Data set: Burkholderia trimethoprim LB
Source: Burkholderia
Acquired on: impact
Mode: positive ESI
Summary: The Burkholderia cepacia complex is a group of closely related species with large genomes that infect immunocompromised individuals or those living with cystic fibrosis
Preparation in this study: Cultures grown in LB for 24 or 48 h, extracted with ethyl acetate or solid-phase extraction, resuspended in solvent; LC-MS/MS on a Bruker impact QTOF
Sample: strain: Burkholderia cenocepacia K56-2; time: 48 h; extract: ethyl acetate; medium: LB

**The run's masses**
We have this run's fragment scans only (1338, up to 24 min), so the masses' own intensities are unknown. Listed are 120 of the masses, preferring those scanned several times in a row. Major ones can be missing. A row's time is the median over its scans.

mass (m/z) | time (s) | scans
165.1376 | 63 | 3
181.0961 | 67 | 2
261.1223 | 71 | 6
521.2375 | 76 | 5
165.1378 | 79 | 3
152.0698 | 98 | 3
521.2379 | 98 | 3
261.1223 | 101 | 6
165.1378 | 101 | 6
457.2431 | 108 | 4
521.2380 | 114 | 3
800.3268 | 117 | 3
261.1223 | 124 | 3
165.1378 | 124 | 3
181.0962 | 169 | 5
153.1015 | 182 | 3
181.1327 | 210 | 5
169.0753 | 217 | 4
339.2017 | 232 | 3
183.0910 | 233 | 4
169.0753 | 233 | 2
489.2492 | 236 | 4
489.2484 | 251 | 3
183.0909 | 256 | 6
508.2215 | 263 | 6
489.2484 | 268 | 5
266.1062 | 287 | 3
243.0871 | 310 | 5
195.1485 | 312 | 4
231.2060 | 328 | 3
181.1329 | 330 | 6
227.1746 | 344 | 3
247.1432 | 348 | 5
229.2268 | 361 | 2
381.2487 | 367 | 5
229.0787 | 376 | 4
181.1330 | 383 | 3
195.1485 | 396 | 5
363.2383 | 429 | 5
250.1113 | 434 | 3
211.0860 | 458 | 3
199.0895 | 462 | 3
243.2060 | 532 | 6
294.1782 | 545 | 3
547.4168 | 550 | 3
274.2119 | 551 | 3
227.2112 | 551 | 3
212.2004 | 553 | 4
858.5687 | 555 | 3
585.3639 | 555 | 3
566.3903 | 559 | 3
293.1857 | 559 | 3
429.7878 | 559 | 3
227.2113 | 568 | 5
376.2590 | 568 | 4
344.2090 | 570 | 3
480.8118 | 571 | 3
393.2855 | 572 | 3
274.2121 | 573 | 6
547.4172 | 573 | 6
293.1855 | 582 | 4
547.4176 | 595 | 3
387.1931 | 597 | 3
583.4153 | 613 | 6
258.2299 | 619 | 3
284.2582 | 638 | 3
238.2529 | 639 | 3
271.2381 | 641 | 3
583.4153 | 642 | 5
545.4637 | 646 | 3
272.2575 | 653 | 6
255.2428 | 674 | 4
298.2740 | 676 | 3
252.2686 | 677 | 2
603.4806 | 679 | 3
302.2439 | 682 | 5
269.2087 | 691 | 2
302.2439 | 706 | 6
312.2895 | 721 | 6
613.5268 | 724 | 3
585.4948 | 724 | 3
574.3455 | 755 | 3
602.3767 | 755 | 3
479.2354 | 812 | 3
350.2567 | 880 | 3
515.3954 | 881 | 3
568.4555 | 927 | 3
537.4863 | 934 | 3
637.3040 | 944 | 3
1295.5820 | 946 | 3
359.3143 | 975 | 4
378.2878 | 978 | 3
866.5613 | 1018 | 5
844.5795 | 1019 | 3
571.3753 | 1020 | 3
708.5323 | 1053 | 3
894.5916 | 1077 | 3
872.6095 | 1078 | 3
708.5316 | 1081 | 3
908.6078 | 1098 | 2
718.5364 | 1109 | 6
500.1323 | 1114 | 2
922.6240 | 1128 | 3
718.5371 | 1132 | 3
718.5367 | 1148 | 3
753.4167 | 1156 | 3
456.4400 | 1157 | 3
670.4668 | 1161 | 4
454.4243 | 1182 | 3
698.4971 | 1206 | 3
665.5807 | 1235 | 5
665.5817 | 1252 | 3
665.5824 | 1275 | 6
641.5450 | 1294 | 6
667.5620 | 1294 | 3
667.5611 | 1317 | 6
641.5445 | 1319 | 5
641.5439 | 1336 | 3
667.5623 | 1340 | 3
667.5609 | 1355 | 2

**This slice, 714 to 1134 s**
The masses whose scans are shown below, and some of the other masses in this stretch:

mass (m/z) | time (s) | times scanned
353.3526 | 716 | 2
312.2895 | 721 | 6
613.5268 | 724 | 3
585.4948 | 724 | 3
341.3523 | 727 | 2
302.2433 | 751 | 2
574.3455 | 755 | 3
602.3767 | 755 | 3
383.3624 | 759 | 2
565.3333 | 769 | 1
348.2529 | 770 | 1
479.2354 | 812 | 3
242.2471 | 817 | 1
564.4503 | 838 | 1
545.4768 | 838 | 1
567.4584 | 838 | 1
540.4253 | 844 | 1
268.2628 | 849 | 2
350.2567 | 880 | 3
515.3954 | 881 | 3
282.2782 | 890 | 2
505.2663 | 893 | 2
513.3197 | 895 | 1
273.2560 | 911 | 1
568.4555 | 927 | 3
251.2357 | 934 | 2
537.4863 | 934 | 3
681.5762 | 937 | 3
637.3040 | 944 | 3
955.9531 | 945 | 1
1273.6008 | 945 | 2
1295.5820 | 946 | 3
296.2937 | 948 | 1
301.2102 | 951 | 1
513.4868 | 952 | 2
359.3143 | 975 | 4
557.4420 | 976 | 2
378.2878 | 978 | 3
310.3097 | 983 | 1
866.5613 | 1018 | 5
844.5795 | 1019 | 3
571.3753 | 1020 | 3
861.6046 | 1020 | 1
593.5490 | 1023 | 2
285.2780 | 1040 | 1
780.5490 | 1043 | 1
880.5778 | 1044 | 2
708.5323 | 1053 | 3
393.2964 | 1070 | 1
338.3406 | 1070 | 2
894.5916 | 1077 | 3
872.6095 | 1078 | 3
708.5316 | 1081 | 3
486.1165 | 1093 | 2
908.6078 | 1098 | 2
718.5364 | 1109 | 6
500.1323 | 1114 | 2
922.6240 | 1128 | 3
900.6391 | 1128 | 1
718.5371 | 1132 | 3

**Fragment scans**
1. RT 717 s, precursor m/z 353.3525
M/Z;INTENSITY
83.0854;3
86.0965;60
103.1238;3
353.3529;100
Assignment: Ion formula C22H45N2O+; adduct and structure open.
Annotated peaks: m/z 83.0854 C6H11+; m/z 86.0965 C5H12N+; m/z 103.1238 C5H15N2+; m/z 353.3529 precursor

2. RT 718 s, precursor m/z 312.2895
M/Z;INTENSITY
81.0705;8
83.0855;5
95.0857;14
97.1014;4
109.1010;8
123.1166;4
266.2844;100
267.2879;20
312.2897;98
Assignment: Ion C19H38NO2+, likely [M+H]+ of C19H37NO2; structure open.
Annotated peaks: m/z 81.0705 C6H9+; m/z 83.0855 C6H11+; m/z 95.0857 C7H11+; m/z 109.1010 C8H13+; m/z 266.2844 C18H36N+ loss of CH2O2; m/z 312.2897 precursor

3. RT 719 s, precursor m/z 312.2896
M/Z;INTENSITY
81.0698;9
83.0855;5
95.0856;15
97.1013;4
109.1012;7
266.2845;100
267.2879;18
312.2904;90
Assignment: Ion C19H38NO2+, likely [M+H]+ of C19H37NO2; structure open. Class: Carboxylic acids and derivatives.
Annotated peaks: m/z 81.0698 C6H9+; m/z 83.0855 C6H11+; m/z 95.0856 C7H11+; m/z 109.1012 C8H13+; m/z 266.2845 C18H36N+ loss of CH2O2; m/z 312.2904 precursor

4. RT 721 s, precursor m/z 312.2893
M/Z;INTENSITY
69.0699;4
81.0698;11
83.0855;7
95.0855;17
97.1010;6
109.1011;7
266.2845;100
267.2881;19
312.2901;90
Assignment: Ion formula C19H38NO2+; adduct and structure open.
Annotated peaks: m/z 81.0698 C6H9+; m/z 83.0855 C6H11+; m/z 95.0855 C7H11+; m/z 97.1010 C7H13+; m/z 109.1011 C8H13+; m/z 266.2845 C18H36N+ loss of CH2O2; m/z 312.2901 precursor

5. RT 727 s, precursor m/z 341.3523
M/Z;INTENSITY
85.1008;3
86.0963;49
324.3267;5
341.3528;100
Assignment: Ion C21H45N2O+, likely [M+H]+ of C21H44N2O; structure open.
Annotated peaks: m/z 85.1008 C6H13+; m/z 86.0963 C5H12N+; m/z 324.3267 C21H42NO+ loss of NH3; m/z 341.3528 precursor
Chance of each structure for C21H44N2O [M+H]+: N-(5-aminopentyl)hexadecanamide, CCCCCCCCCCCCCCCC(=O)NCCCCCN (in silico), p=0.11; something else, p=0.89

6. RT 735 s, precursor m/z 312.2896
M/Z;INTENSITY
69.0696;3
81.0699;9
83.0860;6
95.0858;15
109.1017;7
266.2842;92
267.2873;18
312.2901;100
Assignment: Ion C19H38NO2+, likely [M+H]+ of C19H37NO2; structure open.
Annotated peaks: m/z 81.0699 C6H9+; m/z 83.0860 C6H11+; m/z 95.0858 C7H11+; m/z 109.1017 C8H13+; m/z 266.2842 C18H36N+ loss of CH2O2; m/z 312.2901 precursor

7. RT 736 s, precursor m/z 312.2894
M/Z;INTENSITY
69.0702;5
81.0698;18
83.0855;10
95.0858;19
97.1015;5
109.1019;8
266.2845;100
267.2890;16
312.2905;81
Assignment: Ion C19H38NO2+, likely [M+H]+ of C19H37NO2; structure open. Class: Carboxylic acids and derivatives.
Annotated peaks: m/z 69.0702 C5H9+; m/z 81.0698 C6H9+; m/z 83.0855 C6H11+; m/z 95.0858 C7H11+; m/z 97.1015 C7H13+; m/z 109.1019 C8H13+; m/z 266.2845 C18H36N+ loss of CH2O2; m/z 312.2905 precursor

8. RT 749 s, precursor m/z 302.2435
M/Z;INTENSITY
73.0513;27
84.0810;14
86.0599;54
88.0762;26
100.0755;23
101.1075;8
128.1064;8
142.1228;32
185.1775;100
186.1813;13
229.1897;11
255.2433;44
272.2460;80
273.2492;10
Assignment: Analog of Fragin (CCCCCCCC(=O)NCC(C(C)C)[N+]([O-])=NO); mass difference +28.0313, +C2H4. Ion C15H32N3O3+, neutral C15H31N3O3. Likely change: C2H4 more (chain two carbons longer, or two methyls).
Annotated peaks: m/z 84.0810 C5H10N+; m/z 86.0599 C4H8NO+; m/z 88.0762 C4H10NO+; m/z 100.0755 C5H10NO+; m/z 101.1075 C5H13N2+; m/z 128.1064 C7H14NO+ loss of C8H18N2O2; m/z 142.1228 C8H16NO+ loss of C7H16N2O2; m/z 229.1897 C12H25N2O2+ loss of C3H7NO

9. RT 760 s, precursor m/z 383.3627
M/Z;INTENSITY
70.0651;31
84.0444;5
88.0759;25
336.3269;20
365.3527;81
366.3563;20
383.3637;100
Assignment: Ion C23H47N2O2+, likely [M+H]+ of C23H46N2O2; structure open.
Annotated peaks: m/z 70.0651 C4H8N+; m/z 84.0444 C4H6NO+; m/z 88.0759 C4H10NO+; m/z 336.3269 C22H42NO+ loss of CH5NO; m/z 365.3527 C23H45N2O+ loss of H2O; m/z 383.3637 precursor

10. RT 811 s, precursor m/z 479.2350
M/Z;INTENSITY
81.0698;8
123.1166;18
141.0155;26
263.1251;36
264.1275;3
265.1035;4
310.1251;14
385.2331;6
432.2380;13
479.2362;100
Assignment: Ion C22H36N2NaO8+, likely [M+Na]+ of C22H36N2O8; structure open.
Annotated peaks: m/z 81.0698 C6H9+; m/z 123.1166 C9H15+; m/z 141.0155 C4H6NaO4+; m/z 310.1251 C13H21NNaO6+ loss of C9H15NO2; m/z 385.2331 C19H33N2O6+ loss of C3H3NaO2; m/z 479.2362 precursor

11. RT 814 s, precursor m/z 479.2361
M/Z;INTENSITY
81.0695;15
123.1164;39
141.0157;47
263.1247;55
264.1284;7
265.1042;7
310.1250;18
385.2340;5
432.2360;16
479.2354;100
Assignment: Ion C22H36N2NaO8+, likely [M+Na]+ of C22H36N2O8; structure open.
Annotated peaks: m/z 81.0695 C6H9+; m/z 123.1164 C9H15+; m/z 141.0157 C4H6NaO4+; m/z 310.1250 C13H21NNaO6+ loss of C9H15NO2; m/z 385.2340 C19H33N2O6+ loss of C3H3NaO2; m/z 479.2354 precursor

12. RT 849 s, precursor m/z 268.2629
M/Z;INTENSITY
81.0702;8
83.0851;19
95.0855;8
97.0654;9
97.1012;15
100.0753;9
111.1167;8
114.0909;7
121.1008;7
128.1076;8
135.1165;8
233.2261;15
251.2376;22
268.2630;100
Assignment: Ion formula C17H34NO+; adduct and structure open.
Annotated peaks: m/z 81.0702 C6H9+ loss of C11H25NO; m/z 83.0851 C6H11+ loss of C11H23NO; m/z 95.0855 C7H11+ loss of C10H23NO; m/z 97.0654 C6H9O+ loss of C11H25N; m/z 97.1012 C7H13+ loss of C10H21NO; m/z 100.0753 C5H10NO+ loss of C12H24; m/z 111.1167 C8H15+ loss of C9H19NO; m/z 114.0909 C6H12NO+ loss of C11H22; m/z 121.1008 C9H13+; m/z 128.1076 C7H14NO+ loss of C10H20; m/z 135.1165 C10H15+; m/z 233.2261 C17H29+ loss of H2O + NH3; m/z 251.2376 C17H31O+ loss of NH3; m/z 268.2630 precursor

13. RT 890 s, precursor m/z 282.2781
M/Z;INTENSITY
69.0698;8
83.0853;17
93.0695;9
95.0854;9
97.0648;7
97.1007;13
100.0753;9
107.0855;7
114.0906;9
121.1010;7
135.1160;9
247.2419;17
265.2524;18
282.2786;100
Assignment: [M+H]+ of FA 18:1 amide, C18H35NO; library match, given at the level the spectrum supports.
Annotated peaks: m/z 69.0698 C5H9+; m/z 83.0853 C6H11+ loss of C12H25NO; m/z 93.0695 C7H9+; m/z 95.0854 C7H11+ loss of C11H25NO; m/z 97.0648 C6H9O+ loss of C12H27N; m/z 97.1007 C7H13+ loss of C11H23NO; m/z 100.0753 C5H10NO+ loss of C13H26; m/z 107.0855 C8H11+; m/z 114.0906 C6H12NO+ loss of C12H24; m/z 121.1010 C9H13+; m/z 135.1160 C10H15+; m/z 247.2419 C18H31+ loss of H2O + NH3; m/z 265.2524 C18H33O+ loss of NH3; m/z 282.2786 precursor

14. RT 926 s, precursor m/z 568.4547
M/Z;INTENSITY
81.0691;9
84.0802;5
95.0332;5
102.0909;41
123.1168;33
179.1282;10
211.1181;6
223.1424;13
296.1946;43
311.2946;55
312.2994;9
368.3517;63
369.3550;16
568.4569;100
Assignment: Ion C33H62NO6+, likely [M+H]+ of C33H61NO6; structure open.
Annotated peaks: m/z 81.0691 C6H9+; m/z 84.0802 C5H10N+; m/z 95.0332 C2H7O4+; m/z 102.0909 C5H12NO+; m/z 123.1168 C9H15+; m/z 179.1282 C8H19O4+; m/z 211.1181 C8H19O6+; m/z 311.2946 C20H39O2+; m/z 368.3517 C23H46NO2+; m/z 568.4569 precursor
Chance of each structure for C33H61NO6 [M+H]+: CCCCCCCCCCCCCCCCCC(=O)OCCN1C(C)(C)CC(OC(=O)CCC(=O)O)CC1(C)C (in silico), p=0.22; something else, p=0.78

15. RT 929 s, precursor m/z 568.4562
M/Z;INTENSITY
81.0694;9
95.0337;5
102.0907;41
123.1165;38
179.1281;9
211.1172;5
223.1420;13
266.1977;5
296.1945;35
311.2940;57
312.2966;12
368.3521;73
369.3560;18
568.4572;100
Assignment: Ion C33H62NO6+, likely [M+H]+ of C33H61NO6; structure open. Class: Fatty Acyls.
Annotated peaks: m/z 81.0694 C6H9+; m/z 95.0337 C2H7O4+; m/z 102.0907 C5H12NO+; m/z 123.1165 C9H15+; m/z 179.1281 C8H19O4+; m/z 211.1172 C8H19O6+; m/z 311.2940 C20H39O2+; m/z 368.3521 C23H46NO2+; m/z 568.4572 precursor
Chance of each structure for C33H61NO6 [M+H]+: CCCCCCCCCCCCCCCCCC(=O)OCCN1C(C)(C)CC(OC(=O)CCC(=O)O)CC1(C)C (in silico), p=0.22; something else, p=0.78

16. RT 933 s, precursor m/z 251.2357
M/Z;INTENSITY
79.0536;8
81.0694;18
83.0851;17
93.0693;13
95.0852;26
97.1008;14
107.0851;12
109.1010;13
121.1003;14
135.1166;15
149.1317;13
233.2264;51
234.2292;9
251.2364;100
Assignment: Ion formula C17H31O+; adduct and structure open.
Annotated peaks: m/z 79.0536 C6H7+ loss of C11H24O; m/z 81.0694 C6H9+ loss of C11H22O; m/z 83.0851 C6H11+ loss of C11H20O; m/z 93.0693 C7H9+ loss of C10H22O; m/z 95.0852 C7H11+ loss of C10H20O; m/z 97.1008 C7H13+ loss of C10H18O; m/z 107.0851 C8H11+ loss of C9H20O; m/z 109.1010 C8H13+ loss of C9H18O; m/z 121.1003 C9H13+ loss of C8H18O; m/z 135.1166 C10H15+ loss of C7H16O; m/z 149.1317 C11H17+ loss of C6H14O; m/z 233.2264 C17H29+ loss of H2O; m/z 251.2364 precursor

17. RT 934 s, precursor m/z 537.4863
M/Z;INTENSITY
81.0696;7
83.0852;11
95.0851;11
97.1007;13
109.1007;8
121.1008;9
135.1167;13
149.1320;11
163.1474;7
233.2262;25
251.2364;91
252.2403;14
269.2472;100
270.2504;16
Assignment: Ion formula C34H65O4+; adduct and structure open. Class: Fatty Acyls.
Annotated peaks: m/z 81.0696 C6H9+; m/z 83.0852 C6H11+; m/z 95.0851 C7H11+; m/z 97.1007 C7H13+; m/z 109.1007 C8H13+; m/z 121.1008 C9H13+; m/z 135.1167 C10H15+; m/z 149.1320 C11H17+; m/z 163.1474 C12H19+; m/z 233.2262 C17H29+; m/z 251.2364 C17H31O+; m/z 269.2472 C17H33O2+

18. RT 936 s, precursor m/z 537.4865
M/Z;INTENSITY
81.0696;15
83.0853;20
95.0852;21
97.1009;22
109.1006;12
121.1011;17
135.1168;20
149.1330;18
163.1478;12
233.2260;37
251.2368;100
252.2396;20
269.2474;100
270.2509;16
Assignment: Ion formula C34H65O4+; adduct and structure open.
Annotated peaks: m/z 81.0696 C6H9+; m/z 83.0853 C6H11+; m/z 95.0852 C7H11+; m/z 97.1009 C7H13+; m/z 109.1006 C8H13+; m/z 121.1011 C9H13+; m/z 135.1168 C10H15+; m/z 149.1330 C11H17+; m/z 163.1478 C12H19+; m/z 233.2260 C17H29+; m/z 251.2368 C17H31O+; m/z 269.2474 C17H33O2+

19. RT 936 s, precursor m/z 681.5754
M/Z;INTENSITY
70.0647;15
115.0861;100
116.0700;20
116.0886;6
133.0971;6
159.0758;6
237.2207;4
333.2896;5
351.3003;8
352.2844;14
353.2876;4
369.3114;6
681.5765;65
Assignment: Tentatively CCCCCCCCCCCCCC(CC(=O)NC(CCCN)C(=O)O)OC(=O)CC(O)CCCCCCCC1CC1CCCCCC or a related isomer (C40H76N2O6, [M+H]+).
Annotated peaks: m/z 70.0647 C4H8N+; m/z 115.0861 C5H11N2O+; m/z 116.0700 C5H10NO2+; m/z 133.0971 C5H13N2O2+; m/z 159.0758 C6H11N2O3+; m/z 333.2896 C21H37N2O+; m/z 351.3003 C21H39N2O2+; m/z 352.2844 C21H38NO3+; m/z 369.3114 C21H41N2O3+; m/z 681.5765 precursor

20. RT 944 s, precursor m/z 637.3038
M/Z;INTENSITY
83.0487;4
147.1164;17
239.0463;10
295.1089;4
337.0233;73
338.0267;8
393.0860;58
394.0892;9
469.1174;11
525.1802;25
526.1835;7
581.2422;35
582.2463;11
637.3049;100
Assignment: Tentative composition C33H51O8P2+.
Annotated peaks: m/z 83.0487 C5H7O+; m/z 147.1164 C11H15+; m/z 239.0463 C11H12O4P+; m/z 295.1089 C15H20O4P+; m/z 393.0860 C15H23O8P2+; m/z 469.1174 C21H27O8P2+ loss of C12H24; m/z 525.1802 C25H35O8P2+ loss of C8H16; m/z 581.2422 C29H43O8P2+ loss of C4H8; m/z 637.3049 precursor
Chance of each structure for C33H50O8P2 [M+H]+: CC(C)(C)c1ccc(OP2(=O)OCC3(CO2)COP(=O)(Oc2ccc(C(C)(C)C)cc2C(C)(C)C)OC3)c(C(C)(C)C)c1, p=0.47; something else, p=0.53

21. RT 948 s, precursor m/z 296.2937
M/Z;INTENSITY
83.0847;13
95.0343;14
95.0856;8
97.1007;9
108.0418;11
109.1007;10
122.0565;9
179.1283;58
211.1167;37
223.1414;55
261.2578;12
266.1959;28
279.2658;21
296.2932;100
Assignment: Ion formula C19H38NO+; adduct and structure open. Some main peaks are unassigned, so the spectrum may be mixed.

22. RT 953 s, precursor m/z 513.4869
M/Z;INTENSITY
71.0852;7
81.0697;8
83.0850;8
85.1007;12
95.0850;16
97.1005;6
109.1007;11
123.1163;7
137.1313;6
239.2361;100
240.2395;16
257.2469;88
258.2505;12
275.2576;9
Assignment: Ion formula C32H65O4+; adduct and structure open.
Annotated peaks: m/z 71.0852 C5H11+; m/z 81.0697 C6H9+; m/z 83.0850 C6H11+; m/z 85.1007 C6H13+; m/z 95.0850 C7H11+; m/z 97.1005 C7H13+; m/z 109.1007 C8H13+; m/z 123.1163 C9H15+; m/z 137.1313 C10H17+; m/z 239.2361 C16H31O+; m/z 257.2469 C16H33O2+; m/z 275.2576 C16H35O3+

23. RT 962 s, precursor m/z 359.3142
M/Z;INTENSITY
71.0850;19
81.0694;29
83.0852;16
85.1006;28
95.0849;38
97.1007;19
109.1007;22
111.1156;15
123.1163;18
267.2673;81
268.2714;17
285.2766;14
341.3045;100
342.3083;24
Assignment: [M+H]+ of C21H42O4. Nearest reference: MG 18:0; the fit is partial.
Annotated peaks: m/z 71.0850 C5H11+; m/z 81.0694 C6H9+; m/z 83.0852 C6H11+; m/z 85.1006 C6H13+; m/z 95.0849 C7H11+; m/z 97.1007 C7H13+; m/z 109.1007 C8H13+; m/z 111.1156 C8H15+; m/z 123.1163 C9H15+; m/z 267.2673 C18H35O+ loss of C3H8O3; m/z 285.2766 C18H37O2+ loss of C3H6O2; m/z 341.3045 C21H41O3+ loss of H2O

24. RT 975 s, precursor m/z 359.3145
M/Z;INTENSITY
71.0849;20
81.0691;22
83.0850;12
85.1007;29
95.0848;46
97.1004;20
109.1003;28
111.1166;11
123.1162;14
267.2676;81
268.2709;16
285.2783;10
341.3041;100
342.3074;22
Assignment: [M+H]+ of C21H42O4. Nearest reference: MG 18:0; the fit is partial.
Annotated peaks: m/z 71.0849 C5H11+; m/z 81.0691 C6H9+; m/z 83.0850 C6H11+; m/z 85.1007 C6H13+; m/z 95.0848 C7H11+; m/z 97.1004 C7H13+; m/z 109.1003 C8H13+; m/z 111.1166 C8H15+; m/z 123.1162 C9H15+; m/z 267.2676 C18H35O+ loss of C3H8O3; m/z 285.2783 C18H37O2+ loss of C3H6O2; m/z 341.3041 C21H41O3+ loss of H2O

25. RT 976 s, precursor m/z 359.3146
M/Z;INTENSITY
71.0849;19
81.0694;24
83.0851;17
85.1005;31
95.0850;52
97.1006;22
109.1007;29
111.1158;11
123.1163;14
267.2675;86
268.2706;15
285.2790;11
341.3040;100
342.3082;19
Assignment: C21H42O4, seen as [M+H]+: MG 18:0. The spectrum gives chain length, not branching or attachment site.
Annotated peaks: m/z 71.0849 C5H11+; m/z 81.0694 C6H9+; m/z 83.0851 C6H11+; m/z 85.1005 C6H13+; m/z 95.0850 C7H11+; m/z 97.1006 C7H13+; m/z 109.1007 C8H13+; m/z 111.1158 C8H15+; m/z 123.1163 C9H15+; m/z 267.2675 C18H35O+ loss of C3H8O3; m/z 285.2790 C18H37O2+ loss of C3H6O2; m/z 341.3040 C21H41O3+ loss of H2O

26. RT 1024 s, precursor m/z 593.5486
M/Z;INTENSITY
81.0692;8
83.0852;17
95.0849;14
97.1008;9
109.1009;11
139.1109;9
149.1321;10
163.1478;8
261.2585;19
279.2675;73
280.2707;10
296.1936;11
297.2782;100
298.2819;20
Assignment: Ion formula C38H73O4+; adduct and structure open.
Annotated peaks: m/z 81.0692 C6H9+; m/z 83.0852 C6H11+; m/z 95.0849 C7H11+; m/z 97.1008 C7H13+; m/z 109.1009 C8H13+; m/z 139.1109 C9H15O+; m/z 149.1321 C11H17+; m/z 163.1478 C12H19+; m/z 261.2585 C19H33+; m/z 279.2675 C19H35O+; m/z 297.2782 C19H37O2+

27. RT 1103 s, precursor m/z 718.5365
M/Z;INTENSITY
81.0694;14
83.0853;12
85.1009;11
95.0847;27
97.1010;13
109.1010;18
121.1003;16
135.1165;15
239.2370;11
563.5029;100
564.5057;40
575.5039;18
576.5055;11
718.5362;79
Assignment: Ion formula C39H77NO8P+; adduct and structure open. Class: Glycerophospholipids.
Annotated peaks: m/z 81.0694 C6H9+; m/z 83.0853 C6H11+; m/z 85.1009 C6H13+; m/z 95.0847 C7H11+; m/z 97.1010 C7H13+; m/z 109.1010 C8H13+; m/z 121.1003 C9H13+; m/z 135.1165 C10H15+; m/z 239.2370 C16H31O+; m/z 563.5029 C36H67O4+ loss of C3H10NO4P; m/z 575.5039 C37H67O4+; m/z 718.5362 precursor

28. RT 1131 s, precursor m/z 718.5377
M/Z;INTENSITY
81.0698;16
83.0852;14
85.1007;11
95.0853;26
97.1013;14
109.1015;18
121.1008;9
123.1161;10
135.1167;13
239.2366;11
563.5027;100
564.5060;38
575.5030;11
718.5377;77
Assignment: Ion formula C39H77NO8P+; adduct and structure open.
Annotated peaks: m/z 81.0698 C6H9+; m/z 83.0852 C6H11+; m/z 85.1007 C6H13+; m/z 95.0853 C7H11+; m/z 97.1013 C7H13+; m/z 109.1015 C8H13+; m/z 121.1008 C9H13+; m/z 123.1161 C9H15+; m/z 135.1167 C10H15+; m/z 239.2366 C16H31O+; m/z 563.5027 C36H67O4+ loss of C3H10NO4P; m/z 575.5030 C37H67O4+; m/z 718.5377 precursor

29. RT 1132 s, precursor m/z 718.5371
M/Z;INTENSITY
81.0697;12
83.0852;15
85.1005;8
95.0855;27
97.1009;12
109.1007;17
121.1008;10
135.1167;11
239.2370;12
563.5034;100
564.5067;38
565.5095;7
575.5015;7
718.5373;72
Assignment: Ion formula C39H77NO8P+; adduct and structure open. Class: Glycerophospholipids.
Annotated peaks: m/z 81.0697 C6H9+; m/z 83.0852 C6H11+; m/z 85.1005 C6H13+; m/z 95.0855 C7H11+; m/z 97.1009 C7H13+; m/z 109.1007 C8H13+; m/z 121.1008 C9H13+; m/z 135.1167 C10H15+; m/z 239.2370 C16H31O+; m/z 563.5034 C36H67O4+ loss of C3H10NO4P; m/z 575.5015 C37H67O4+; m/z 718.5373 precursor

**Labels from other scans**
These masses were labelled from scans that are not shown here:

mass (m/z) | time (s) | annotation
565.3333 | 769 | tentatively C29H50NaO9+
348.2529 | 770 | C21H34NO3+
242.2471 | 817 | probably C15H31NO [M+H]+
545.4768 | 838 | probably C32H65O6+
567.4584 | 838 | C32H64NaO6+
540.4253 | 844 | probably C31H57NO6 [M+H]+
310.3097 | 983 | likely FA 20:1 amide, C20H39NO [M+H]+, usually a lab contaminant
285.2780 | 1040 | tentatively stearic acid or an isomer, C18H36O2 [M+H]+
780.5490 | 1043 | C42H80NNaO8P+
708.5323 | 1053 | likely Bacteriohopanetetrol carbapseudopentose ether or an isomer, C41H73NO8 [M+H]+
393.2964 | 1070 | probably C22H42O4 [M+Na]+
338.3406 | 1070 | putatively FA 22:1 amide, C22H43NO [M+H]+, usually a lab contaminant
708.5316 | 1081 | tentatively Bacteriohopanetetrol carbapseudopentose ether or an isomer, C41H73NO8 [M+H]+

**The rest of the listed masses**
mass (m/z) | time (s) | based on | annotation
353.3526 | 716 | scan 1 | C22H45N2O+
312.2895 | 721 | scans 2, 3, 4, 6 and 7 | probably C19H37NO2 [M+H]+
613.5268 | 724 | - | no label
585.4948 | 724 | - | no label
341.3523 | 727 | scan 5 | probably C21H44N2O [M+H]+
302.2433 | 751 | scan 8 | C15H32N3O3+
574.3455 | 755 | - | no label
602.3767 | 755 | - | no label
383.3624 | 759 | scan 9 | probably C23H46N2O2 [M+H]+
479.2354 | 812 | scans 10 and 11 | probably C22H36N2O8 [M+Na]+
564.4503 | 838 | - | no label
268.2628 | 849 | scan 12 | C17H34NO+
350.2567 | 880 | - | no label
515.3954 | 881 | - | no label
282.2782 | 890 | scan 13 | putatively FA 18:1 amide, C18H35NO [M+H]+, usually a lab contaminant
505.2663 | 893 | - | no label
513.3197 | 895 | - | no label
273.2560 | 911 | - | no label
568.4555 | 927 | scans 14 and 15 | probably C33H61NO6 [M+H]+
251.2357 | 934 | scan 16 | C17H31O+
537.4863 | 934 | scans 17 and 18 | C34H65O4+
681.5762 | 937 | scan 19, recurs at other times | tentatively CCCCCCCCCCCCCC(CC(=O)NC(CCCN)C(=O)O)OC(=O)CC(O)CCCCCCCC1CC1CCCCCC or an isomer, C40H76N2O6 [M+H]+ (perhaps background, or a peak's tail)
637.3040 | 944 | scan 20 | tentatively C33H51O8P2+
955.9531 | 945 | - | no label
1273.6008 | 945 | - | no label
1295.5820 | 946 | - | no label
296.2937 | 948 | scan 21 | probably C19H38NO+ (the spectrum may be mixed)
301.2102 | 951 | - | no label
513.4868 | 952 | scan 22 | C32H65O4+
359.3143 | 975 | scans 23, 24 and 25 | putatively MG 18:0, C21H42O4 [M+H]+
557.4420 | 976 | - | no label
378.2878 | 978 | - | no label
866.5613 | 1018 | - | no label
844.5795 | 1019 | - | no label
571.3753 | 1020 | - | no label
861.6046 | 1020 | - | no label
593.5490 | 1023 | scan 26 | C38H73O4+
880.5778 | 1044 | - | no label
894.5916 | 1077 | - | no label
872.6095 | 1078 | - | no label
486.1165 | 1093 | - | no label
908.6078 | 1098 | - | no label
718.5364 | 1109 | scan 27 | C39H77NO8P+
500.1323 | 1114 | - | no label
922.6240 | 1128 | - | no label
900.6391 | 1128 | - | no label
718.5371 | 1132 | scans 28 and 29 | C39H77NO8P+